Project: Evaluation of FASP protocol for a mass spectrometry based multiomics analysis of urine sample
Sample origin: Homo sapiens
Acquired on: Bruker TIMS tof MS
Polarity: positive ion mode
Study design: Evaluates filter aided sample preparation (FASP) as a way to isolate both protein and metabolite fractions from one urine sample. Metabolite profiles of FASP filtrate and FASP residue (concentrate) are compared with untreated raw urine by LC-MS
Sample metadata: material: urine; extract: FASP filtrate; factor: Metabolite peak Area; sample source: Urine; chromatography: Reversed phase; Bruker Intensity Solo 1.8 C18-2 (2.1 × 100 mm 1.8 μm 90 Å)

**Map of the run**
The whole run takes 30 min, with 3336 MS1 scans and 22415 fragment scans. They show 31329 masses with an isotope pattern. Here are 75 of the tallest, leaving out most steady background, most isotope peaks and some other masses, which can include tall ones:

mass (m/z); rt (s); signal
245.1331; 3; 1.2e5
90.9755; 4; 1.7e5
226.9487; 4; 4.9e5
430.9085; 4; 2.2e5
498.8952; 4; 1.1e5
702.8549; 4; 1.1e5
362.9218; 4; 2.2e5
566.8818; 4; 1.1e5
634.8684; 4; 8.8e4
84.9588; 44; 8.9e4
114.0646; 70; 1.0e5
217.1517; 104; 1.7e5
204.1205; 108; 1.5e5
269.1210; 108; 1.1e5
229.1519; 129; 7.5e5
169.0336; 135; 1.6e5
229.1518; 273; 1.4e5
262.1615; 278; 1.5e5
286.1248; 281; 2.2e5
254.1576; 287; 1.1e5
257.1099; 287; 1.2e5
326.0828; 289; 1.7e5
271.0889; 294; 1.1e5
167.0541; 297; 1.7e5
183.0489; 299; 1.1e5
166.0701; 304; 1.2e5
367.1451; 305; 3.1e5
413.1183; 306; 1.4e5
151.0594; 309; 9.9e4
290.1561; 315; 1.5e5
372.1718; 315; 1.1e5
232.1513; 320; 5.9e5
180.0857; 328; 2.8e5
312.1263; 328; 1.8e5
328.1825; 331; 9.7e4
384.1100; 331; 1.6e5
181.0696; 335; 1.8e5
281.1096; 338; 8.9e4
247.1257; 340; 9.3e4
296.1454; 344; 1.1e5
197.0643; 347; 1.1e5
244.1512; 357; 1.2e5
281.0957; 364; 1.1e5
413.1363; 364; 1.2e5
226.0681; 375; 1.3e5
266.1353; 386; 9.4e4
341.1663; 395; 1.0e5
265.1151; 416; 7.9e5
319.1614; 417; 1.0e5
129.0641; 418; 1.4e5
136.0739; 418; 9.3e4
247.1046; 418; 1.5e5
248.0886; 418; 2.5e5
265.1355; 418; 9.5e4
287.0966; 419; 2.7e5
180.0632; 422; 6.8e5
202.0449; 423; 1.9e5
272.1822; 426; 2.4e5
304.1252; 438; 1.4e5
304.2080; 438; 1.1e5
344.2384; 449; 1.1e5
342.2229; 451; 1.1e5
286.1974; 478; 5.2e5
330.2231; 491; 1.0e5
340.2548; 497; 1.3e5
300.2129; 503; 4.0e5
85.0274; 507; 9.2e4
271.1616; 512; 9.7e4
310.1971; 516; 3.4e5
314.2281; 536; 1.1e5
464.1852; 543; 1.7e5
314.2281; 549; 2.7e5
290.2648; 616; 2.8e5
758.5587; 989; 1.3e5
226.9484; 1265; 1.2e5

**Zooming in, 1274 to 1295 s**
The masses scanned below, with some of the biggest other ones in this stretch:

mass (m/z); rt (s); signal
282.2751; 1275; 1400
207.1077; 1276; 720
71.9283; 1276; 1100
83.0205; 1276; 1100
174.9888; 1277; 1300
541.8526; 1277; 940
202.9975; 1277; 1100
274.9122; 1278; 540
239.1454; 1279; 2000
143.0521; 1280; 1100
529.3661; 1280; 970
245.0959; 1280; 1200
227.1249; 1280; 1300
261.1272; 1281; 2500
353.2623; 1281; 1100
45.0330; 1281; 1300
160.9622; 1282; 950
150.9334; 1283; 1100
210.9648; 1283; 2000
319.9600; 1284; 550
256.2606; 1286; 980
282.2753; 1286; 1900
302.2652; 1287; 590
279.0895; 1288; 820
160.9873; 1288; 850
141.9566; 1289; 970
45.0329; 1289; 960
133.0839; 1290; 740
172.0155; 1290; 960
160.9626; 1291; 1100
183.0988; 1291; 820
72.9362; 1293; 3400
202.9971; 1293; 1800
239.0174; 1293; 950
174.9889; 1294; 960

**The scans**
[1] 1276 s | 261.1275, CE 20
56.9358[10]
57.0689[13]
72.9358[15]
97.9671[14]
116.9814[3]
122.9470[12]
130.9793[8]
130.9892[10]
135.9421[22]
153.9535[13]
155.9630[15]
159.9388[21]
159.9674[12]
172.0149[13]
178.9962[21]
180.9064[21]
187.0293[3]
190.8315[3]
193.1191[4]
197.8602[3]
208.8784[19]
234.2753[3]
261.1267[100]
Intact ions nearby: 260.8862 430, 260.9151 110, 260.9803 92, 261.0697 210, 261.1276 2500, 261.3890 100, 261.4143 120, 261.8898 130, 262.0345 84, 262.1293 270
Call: The ion is C10H22NaO6+. This ion alone may not settle the call. Much of the strong signal is not assigned to this ion.

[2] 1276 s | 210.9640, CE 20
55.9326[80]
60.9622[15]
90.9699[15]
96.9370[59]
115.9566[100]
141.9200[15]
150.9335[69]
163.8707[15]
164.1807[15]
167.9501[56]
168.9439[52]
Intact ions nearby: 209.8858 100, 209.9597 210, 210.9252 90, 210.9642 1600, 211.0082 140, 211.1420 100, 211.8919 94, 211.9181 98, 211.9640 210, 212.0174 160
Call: Reads as inorganic or metal-containing ion.

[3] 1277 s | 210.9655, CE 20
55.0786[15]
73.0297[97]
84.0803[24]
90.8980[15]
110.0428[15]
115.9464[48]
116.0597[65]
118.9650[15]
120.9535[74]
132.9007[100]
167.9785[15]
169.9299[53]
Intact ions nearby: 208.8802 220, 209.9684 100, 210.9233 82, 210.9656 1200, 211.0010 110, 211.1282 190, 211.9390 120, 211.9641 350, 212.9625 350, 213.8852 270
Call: Not annotated.

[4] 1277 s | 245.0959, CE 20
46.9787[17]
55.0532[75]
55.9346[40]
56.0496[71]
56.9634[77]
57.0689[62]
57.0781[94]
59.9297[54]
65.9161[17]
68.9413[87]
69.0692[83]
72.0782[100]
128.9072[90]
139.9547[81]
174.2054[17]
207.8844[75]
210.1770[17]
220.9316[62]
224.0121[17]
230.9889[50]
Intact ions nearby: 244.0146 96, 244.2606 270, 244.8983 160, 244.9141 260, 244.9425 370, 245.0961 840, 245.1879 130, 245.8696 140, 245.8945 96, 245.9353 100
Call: Small ions: 69.0692 C5H9+, 57.0689 C4H9+, 56.0496 C3H6N+, 55.0532 C4H7+. The spectrum may be mixed.

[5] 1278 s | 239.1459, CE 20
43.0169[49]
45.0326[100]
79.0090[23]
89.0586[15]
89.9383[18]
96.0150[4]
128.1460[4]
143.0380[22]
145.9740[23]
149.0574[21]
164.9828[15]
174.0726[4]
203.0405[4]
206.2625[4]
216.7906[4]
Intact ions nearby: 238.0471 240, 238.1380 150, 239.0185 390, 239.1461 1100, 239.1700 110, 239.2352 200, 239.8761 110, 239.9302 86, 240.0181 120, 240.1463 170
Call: Likely pentaethylene glycol, OCCOCCOCCOCCOCCO (C10H22O6, [M+H]+). Likely class: Organooxygen compounds. A better scan would help confirm this.
Peaks:
89.0586 C4H9O2+ (loss of C6H14O4)
45.0326 C2H5O+ (loss of C8H18O5)
43.0169 C2H3O+
Ranked candidates for C10H22O6 [M+H]+:
pentaethylene glycol, OCCOCCOCCOCCOCCO (76%)
something else (24%)

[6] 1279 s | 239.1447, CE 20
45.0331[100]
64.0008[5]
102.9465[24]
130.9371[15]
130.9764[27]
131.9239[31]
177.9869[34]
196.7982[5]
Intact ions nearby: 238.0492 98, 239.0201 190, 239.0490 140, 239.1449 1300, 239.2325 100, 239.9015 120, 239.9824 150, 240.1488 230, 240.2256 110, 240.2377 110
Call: The ion is C10H23O6+. A better scan would help confirm this. Much of the strong signal is not assigned to this ion.

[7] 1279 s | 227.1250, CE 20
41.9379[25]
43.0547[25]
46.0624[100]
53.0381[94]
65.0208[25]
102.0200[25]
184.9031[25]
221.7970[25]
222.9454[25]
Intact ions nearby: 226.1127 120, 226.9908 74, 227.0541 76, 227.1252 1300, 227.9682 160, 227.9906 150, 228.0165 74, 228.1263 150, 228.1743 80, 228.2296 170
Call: Best ion formula, uncertain: C12H19O4+. A better scan would help confirm this. Much of the strong signal is not assigned to this ion.

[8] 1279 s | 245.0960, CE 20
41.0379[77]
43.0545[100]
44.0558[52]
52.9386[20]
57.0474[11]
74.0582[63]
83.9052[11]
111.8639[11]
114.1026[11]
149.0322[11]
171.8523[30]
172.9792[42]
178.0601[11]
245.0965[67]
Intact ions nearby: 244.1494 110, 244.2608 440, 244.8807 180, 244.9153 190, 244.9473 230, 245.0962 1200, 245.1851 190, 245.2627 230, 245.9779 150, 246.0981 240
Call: Small ions: 74.0582 C3H8NO+, 43.0545 C3H7+, 41.0379 C3H5+. The spectrum may be mixed.

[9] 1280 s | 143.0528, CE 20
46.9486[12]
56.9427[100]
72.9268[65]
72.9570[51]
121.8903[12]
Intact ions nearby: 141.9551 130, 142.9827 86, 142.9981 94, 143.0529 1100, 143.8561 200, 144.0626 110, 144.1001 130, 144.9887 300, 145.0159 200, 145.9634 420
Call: Best ion formula, uncertain: C2H8N4NaO2+. This ion alone may not settle the call. Much of the strong signal is not assigned to this ion.

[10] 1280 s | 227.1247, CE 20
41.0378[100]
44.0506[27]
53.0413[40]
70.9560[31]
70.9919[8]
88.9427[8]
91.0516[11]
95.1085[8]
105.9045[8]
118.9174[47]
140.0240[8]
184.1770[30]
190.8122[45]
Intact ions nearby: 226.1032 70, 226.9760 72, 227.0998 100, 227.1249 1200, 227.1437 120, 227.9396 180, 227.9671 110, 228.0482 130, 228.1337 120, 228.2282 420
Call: Best ion formula, uncertain: C12H19O4+. A better scan would help confirm this. Much of the strong signal is not assigned to this ion.

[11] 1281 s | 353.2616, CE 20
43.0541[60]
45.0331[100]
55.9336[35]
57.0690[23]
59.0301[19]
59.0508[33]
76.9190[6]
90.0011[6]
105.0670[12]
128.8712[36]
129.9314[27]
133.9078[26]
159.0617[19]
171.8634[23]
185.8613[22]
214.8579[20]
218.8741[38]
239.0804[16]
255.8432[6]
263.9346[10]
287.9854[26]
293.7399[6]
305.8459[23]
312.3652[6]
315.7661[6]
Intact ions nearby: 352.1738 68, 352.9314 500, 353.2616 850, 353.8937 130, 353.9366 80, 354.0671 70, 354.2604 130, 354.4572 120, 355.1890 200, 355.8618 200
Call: Small ions: 57.0690 C4H9+, 45.0331 C2H5O+, 43.0541 C3H7+. The spectrum may be mixed.

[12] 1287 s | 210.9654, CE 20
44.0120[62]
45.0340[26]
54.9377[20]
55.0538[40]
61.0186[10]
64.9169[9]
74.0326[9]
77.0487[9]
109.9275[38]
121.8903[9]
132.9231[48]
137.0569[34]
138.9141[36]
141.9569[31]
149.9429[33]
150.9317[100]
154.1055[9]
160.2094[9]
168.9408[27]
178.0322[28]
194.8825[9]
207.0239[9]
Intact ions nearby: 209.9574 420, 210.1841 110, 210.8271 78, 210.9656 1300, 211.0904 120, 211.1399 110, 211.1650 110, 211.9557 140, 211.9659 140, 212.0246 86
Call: No confident match or formula.

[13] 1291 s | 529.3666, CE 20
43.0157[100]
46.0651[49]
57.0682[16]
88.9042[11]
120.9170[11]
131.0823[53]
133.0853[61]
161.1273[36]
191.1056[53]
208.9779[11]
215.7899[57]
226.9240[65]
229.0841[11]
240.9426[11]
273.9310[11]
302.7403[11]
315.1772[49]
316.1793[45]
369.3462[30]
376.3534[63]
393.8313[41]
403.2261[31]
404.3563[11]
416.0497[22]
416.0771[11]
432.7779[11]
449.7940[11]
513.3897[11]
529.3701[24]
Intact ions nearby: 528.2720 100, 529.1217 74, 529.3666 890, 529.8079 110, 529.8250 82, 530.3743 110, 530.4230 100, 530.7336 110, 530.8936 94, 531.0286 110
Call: Small ions: 57.0682 C4H9+, 46.0651 C2H8N+, 43.0157 C2H3O+.

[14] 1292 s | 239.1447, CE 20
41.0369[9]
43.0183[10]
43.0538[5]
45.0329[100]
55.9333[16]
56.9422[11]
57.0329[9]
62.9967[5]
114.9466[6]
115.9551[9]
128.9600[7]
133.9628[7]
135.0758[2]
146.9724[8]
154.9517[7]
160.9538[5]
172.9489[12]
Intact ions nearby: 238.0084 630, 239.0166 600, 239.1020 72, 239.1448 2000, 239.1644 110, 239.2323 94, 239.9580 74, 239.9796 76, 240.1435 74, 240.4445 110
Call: Formula candidates: C14H23OS+ 0.10. Small ions: 57.0329 C3H5O+, 45.0329 C2H5O+, 43.0183 C2H3O+, 41.0369 C3H5+.

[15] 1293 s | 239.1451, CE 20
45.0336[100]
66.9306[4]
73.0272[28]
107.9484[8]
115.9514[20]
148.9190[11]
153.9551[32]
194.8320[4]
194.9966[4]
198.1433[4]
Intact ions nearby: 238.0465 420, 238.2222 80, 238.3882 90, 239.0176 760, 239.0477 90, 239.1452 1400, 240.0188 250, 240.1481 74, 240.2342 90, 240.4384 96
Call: Small ions: 45.0336 C2H5O+.

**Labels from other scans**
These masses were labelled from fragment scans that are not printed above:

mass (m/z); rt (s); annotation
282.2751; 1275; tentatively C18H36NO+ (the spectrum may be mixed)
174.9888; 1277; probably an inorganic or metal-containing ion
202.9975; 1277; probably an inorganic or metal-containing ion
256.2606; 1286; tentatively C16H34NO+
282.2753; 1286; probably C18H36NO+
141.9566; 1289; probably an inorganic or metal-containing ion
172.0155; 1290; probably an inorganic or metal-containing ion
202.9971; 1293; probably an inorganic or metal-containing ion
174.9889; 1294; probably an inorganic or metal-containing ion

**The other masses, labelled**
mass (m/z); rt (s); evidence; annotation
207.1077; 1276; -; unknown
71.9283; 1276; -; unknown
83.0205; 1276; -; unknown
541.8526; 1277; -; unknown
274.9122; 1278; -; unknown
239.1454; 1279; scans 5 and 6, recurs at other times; likely pentaethylene glycol, C10H22O6 [M+H]+, usually a lab contaminant (perhaps background, or a peak's tail)
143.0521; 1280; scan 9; tentatively C2H8N4NaO2+ (the spectrum may be mixed)
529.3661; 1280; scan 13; unknown
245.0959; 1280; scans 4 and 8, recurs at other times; unknown (perhaps background, or a peak's tail)
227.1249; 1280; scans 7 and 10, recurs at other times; tentatively C12H19O4+ (the spectrum may be mixed) (perhaps background, or a peak's tail)
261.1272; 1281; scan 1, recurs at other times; probably C10H22NaO6+ (the spectrum may be mixed) (perhaps background, or a peak's tail)
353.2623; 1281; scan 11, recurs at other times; unknown (perhaps background, or a peak's tail)
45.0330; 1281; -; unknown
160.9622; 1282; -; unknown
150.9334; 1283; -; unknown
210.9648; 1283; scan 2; probably an inorganic or metal-containing ion
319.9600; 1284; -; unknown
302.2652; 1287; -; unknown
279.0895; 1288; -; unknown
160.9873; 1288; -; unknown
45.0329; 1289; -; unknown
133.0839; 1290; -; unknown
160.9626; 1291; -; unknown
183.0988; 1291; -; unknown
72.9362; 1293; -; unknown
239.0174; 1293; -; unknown